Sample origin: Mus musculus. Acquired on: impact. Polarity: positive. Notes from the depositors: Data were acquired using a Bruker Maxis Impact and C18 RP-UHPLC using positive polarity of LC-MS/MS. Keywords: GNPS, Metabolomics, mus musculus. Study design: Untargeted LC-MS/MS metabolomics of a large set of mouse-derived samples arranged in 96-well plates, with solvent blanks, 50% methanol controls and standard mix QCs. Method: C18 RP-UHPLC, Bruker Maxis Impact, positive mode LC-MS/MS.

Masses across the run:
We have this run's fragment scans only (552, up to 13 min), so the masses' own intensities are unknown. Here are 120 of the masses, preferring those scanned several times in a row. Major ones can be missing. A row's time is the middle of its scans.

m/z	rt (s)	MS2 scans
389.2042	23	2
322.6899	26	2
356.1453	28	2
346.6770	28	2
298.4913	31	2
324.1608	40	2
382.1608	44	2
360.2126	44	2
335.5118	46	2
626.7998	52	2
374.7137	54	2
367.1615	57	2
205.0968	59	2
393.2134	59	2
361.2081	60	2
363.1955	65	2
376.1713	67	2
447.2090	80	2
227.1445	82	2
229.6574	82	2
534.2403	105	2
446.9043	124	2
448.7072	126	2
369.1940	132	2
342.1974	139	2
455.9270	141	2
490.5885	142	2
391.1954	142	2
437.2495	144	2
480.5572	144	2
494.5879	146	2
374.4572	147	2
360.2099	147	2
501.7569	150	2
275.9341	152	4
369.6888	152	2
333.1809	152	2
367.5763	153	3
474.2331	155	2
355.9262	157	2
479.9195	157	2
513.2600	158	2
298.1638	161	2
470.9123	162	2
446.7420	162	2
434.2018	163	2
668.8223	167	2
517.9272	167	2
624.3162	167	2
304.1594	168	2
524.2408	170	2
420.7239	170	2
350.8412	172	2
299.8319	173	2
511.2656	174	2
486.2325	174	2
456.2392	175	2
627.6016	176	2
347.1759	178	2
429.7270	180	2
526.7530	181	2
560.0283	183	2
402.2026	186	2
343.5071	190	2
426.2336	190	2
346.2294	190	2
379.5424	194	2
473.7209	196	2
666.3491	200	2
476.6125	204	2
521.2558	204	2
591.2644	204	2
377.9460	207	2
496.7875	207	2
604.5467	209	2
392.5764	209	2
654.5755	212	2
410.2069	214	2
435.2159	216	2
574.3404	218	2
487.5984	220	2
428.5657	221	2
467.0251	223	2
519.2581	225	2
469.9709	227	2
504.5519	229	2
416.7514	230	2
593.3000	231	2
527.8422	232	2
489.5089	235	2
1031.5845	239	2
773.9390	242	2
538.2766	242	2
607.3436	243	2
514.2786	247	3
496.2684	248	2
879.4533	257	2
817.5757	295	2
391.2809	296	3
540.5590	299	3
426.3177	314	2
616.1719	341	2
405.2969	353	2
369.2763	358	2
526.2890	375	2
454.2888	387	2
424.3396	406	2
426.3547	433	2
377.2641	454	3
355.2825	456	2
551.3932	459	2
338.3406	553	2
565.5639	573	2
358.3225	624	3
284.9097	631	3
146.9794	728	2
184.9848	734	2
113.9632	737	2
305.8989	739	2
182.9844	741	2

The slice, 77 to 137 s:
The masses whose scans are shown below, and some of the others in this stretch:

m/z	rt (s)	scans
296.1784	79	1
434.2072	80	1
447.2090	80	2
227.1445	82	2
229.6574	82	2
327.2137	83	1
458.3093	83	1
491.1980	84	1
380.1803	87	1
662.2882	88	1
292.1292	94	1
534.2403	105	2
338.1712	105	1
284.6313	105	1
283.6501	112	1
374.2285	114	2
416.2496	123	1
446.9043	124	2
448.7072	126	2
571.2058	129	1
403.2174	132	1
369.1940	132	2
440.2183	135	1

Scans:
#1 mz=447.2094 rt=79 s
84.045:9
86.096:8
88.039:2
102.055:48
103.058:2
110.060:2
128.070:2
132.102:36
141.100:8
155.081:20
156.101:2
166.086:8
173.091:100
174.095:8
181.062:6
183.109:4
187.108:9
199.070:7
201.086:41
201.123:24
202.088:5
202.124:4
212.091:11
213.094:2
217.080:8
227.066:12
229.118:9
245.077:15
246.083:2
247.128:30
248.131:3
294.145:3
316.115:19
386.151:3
C18H31N4O9+; most likely C18H30N4O9 as [M+H]+. No structure assigned. Class: Polypeptides.
Annotated peaks:
  316.115 = C17H18NO5+
  247.128 = C10H19N2O5+
  227.066 = C12H9N3O2+•
  217.080 = C8H13N2O5+
  212.091 = C10H14NO4+
  201.123 = C9H17N2O3+
  201.086 = C8H13N2O4+
  199.070 = C8H11N2O4+
  173.091 = C7H13N2O3+
  155.081 = C7H11N2O2+
  141.100 = C7H13N2O+
  132.102 = C6H14NO2+
  102.055 = C4H8NO2+
  86.096 = C5H12N+
Chance of each structure for C18H30N4O9 [M+H]+:
  CC(C)CC(NC(=O)C(CC(=O)O)NC(=O)C(CCC(=O)O)NC(=O)C(C)N)C(=O)O (in silico) (0.10)
  CCC(C)C(NC(=O)C(CC(=O)O)NC(=O)C(CCC(=O)O)NC(=O)C(C)N)C(=O)O (in silico) (0.03)
  other (0.87)

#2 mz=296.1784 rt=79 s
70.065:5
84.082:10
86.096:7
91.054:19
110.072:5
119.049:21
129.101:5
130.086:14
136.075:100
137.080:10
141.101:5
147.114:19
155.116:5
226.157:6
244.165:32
Small ions: 91.054 C7H7+, 86.096 C5H12N+, 70.065 C4H8N+.

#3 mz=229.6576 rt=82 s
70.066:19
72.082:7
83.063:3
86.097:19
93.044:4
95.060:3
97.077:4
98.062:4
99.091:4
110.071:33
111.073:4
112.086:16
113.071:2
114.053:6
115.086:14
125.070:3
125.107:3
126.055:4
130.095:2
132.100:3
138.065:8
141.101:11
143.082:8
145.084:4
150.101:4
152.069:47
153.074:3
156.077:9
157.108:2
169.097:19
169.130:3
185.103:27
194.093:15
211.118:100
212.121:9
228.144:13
Not annotated.

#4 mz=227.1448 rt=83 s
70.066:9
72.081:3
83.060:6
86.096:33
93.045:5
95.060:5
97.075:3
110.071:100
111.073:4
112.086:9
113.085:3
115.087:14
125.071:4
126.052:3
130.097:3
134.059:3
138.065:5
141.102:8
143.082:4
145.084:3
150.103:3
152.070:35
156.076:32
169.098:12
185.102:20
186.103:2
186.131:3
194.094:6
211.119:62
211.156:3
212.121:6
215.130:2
No confident match or formula.

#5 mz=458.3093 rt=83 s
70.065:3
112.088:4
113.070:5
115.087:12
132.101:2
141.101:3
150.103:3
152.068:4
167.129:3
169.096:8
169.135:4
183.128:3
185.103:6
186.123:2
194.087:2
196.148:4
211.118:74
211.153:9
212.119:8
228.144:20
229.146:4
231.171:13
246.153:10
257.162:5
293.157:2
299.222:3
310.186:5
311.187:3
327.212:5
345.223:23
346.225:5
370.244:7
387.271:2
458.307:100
Small ions: 115.087 C5H11N2O+, 113.070 C5H9N2O+.

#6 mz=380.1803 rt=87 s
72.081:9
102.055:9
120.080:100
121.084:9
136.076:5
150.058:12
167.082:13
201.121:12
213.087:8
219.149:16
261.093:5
Tentatively Asp-Val-Phe, CC(C)C(NC(=O)C(N)CC(=O)O)C(=O)NC(Cc1ccccc1)C(=O)O or a related isomer (C18H25N3O6, [M+H]+).
Annotated peaks:
  213.087 = C9H13N2O4+
  201.121 = C9H17N2O3+
  72.081 = C4H10N+

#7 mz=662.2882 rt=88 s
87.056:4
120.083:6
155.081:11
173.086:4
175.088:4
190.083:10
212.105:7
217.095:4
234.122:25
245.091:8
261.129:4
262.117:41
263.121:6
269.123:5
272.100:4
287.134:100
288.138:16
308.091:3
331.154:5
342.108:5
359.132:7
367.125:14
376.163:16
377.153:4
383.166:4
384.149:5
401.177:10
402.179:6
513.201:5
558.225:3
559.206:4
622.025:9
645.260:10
Neutral losses: NH3 to 645.260. Formula candidates: C32H44N3O12+ 0.27.

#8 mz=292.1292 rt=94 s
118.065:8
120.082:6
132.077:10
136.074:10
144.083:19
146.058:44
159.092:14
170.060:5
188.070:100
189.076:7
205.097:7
The ion is C14H18N3O4+.

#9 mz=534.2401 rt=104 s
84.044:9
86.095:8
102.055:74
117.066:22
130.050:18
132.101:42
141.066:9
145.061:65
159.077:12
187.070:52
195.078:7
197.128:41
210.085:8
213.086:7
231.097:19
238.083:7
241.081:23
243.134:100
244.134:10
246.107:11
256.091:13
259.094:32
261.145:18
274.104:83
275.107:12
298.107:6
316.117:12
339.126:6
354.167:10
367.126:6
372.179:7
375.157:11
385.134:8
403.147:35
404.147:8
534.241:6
C21H36N5O11+; most likely C21H35N5O11 as [M+H]+. No structure assigned. Class: Polypeptides.
Annotated peaks:
  534.241 = precursor
  403.147 = C20H23N2O7+
  375.157 = C12H27N2O11+
  256.091 = C10H14N3O5+
  243.134 = C14H17N3O+•
  241.081 = C10H13N2O5+
  231.097 = C12H13N3O2+•
  213.086 = C9H13N2O4+
  210.085 = C9H12N3O3+
  197.128 = C10H17N2O2+
  195.078 = C14H11O+
  187.070 = C7H11N2O4+
  159.077 = C9H9N3+•
  145.061 = C5H9N2O3+
  141.066 = C6H9N2O2+
  132.101 = C6H14NO2+
  117.066 = C4H9N2O2+
  102.055 = C4H8NO2+
  86.095 = C5H12N+
  84.044 = C4H6NO+
Chance of each structure for C21H35N5O11 [M+H]+:
  CC(C)CC(NC(=O)C(CCC(=O)O)NC(=O)C(CCC(=O)O)NC(=O)CNC(=O)C(N)CO)C(=O)O (in silico) (0.08)
  CCC(C)C(NC(=O)C(CCC(=O)O)NC(=O)C(CCC(=O)O)NC(=O)CNC(=O)C(N)CO)C(=O)O (in silico) (0.05)
  other (0.87)

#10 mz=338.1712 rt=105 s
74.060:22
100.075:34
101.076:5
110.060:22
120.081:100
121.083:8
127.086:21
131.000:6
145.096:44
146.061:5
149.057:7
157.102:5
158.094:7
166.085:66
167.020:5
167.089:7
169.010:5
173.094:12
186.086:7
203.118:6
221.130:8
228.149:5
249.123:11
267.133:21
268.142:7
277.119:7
Tentatively Ala-Thr-Phe, CC(N)C(=O)NC(C(=O)NC(Cc1ccccc1)C(=O)O)C(C)O or a related isomer (C16H23N3O5, [M+H]+).
Annotated peaks:
  267.133 = C13H19N2O4+ (C3H5NO lost)
  249.123 = C13H17N2O3+ (C3H7NO2 lost)
  186.086 = C7H12N3O3+
  173.094 = C12H13O+
  166.085 = C9H12NO2+
  158.094 = C11H12N+
  145.096 = C6H13N2O2+
  127.086 = C6H11N2O+
  100.075 = C5H10NO+
  74.060 = C3H8NO+

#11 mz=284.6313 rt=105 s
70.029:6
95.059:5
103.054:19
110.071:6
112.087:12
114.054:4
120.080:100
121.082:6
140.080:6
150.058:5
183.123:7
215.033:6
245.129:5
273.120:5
Small ions: 70.029 C3H4NO+.

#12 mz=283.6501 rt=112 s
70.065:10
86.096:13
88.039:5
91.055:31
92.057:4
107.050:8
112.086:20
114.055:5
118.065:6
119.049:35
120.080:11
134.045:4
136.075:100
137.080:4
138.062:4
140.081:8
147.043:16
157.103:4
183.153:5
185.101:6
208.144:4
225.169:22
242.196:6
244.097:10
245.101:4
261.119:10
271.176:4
Small ions: 70.065 C4H8N+.

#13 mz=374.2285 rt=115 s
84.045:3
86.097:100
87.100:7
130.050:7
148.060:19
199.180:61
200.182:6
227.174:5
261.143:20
Tentatively Ile-Ile-Glu, CCC(C)C(N)C(=O)NC(C(=O)NC(CCC(=O)O)C(=O)O)C(C)CC or a related isomer (C17H31N3O6, [M+H]+).
Annotated peaks:
  261.143 = C11H21N2O5+
  227.174 = C12H23N2O2+
  148.060 = C5H10NO4+
  86.097 = C5H12N+
Chance of each structure for C17H31N3O6 [M+H]+:
  Ile-Ile-Glu, CCC(C)C(N)C(=O)NC(C(=O)NC(CCC(=O)O)C(=O)O)C(C)CC (0.16)
  Leu-Leu-Glu, CC(C)CC(N)C(=O)NC(CC(C)C)C(=O)NC(CCC(=O)O)C(=O)O (0.10)
  Ile-Leu-Glu, CCC(C)C(N)C(=O)NC(CC(C)C)C(=O)NC(CCC(=O)O)C(=O)O (0.07)
  Leu-Ile-Glu, CCC(C)C(NC(=O)C(N)CC(C)C)C(=O)NC(CCC(=O)O)C(=O)O (0.05)
  other (0.62)

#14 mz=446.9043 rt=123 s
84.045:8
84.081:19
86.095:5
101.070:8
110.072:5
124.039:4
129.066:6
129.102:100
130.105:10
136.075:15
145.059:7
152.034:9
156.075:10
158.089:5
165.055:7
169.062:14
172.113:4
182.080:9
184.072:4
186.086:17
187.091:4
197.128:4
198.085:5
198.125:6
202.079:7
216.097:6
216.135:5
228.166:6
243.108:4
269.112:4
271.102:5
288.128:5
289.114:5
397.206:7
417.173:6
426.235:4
Small ions: 101.070 C4H9N2O+, 84.081 C5H10N+, 84.045 C4H6NO+.

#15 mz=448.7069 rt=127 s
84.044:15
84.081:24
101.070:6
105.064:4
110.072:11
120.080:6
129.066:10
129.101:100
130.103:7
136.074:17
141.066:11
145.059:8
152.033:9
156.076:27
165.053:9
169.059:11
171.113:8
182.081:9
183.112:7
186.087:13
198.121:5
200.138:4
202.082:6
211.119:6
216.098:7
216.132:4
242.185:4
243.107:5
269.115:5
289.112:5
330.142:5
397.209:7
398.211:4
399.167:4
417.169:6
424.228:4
Small ions: 101.070 C4H9N2O+, 84.081 C5H10N+, 84.044 C4H6NO+.

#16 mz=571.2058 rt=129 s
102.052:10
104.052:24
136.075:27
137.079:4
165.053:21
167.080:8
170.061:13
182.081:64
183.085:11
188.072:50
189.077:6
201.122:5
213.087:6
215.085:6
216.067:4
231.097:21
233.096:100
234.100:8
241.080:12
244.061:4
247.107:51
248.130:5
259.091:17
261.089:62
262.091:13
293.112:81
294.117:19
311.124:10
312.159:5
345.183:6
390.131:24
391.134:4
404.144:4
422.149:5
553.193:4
Formula candidates: C29H35N2O8S+ 0.16.

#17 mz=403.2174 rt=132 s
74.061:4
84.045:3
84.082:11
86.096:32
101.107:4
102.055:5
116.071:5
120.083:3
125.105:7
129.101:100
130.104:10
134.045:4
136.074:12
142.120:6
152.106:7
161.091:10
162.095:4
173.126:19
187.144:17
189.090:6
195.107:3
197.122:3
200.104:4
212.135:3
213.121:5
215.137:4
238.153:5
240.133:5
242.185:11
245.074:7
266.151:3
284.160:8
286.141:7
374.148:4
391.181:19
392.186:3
C17H31N4O7+; most likely C17H30N4O7 as [M+H]+. No structure assigned. A better scan would help confirm this.
Annotated peaks:
  245.074 = C9H13N2O6+
  238.153 = C12H20N3O2+
  215.137 = C10H19N2O3+
  213.121 = C10H17N2O3+
  189.090 = C12H13O2+
  173.126 = C8H17N2O2+
  161.091 = C6H13N2O3+
  152.106 = C9H14NO+
  125.105 = C7H13N2+
  102.055 = C4H8NO2+
  86.096 = C5H12N+
Chance of each structure for C17H30N4O7 [M+H]+:
  CC(C)CC(N)C(=O)NC(CC(=O)O)C(=O)NCC(=O)NC(C(=O)O)C(C)C (in silico) (0.07)
  CCC(C)C(N)C(=O)NC(CC(=O)O)C(=O)NCC(=O)NC(C(=O)O)C(C)C (in silico) (0.06)
  other (0.87)

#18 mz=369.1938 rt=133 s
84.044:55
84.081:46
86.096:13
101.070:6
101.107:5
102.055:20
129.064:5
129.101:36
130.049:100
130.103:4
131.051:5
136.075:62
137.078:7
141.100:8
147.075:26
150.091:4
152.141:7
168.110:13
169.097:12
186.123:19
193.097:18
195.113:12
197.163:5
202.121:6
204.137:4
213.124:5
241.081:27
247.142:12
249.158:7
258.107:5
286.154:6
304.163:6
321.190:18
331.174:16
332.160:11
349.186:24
Neutral losses: HF to 349.186, CH4S to 321.190. Small ions: 130.049 C5H8NO3+, 102.055 C4H8NO2+, 101.070 C4H9N2O+, 86.096 C5H12N+, 84.081 C5H10N+, 84.044 C4H6NO+.

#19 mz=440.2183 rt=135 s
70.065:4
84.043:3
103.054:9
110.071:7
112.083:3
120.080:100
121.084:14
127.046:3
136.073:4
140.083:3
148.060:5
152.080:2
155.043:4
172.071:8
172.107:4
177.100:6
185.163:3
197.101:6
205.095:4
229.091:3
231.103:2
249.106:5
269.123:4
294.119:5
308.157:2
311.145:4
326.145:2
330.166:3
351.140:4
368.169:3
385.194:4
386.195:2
Small ions: 103.054 C8H7+.

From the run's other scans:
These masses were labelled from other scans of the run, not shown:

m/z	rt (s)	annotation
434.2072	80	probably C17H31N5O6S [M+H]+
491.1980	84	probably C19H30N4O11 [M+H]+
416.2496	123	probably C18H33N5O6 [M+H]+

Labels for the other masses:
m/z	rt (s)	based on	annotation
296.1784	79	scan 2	no label
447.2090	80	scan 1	probably C18H30N4O9 [M+H]+
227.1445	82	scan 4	no label
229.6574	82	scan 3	no label
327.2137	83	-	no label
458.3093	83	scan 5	no label
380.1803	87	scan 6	tentatively Asp-Val-Phe or an isomer, C18H25N3O6 [M+H]+
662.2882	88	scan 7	no label
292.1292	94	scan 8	probably C14H18N3O4+
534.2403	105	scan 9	probably C21H35N5O11 [M+H]+
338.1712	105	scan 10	tentatively Ala-Thr-Phe or an isomer, C16H23N3O5 [M+H]+
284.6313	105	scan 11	no label
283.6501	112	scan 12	no label
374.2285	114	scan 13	tentatively Ile-Ile-Glu or an isomer, C17H31N3O6 [M+H]+
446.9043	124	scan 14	no label
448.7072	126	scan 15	no label
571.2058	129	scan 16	no label
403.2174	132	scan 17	probably C17H30N4O7 [M+H]+
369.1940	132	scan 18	no label
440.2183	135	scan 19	no label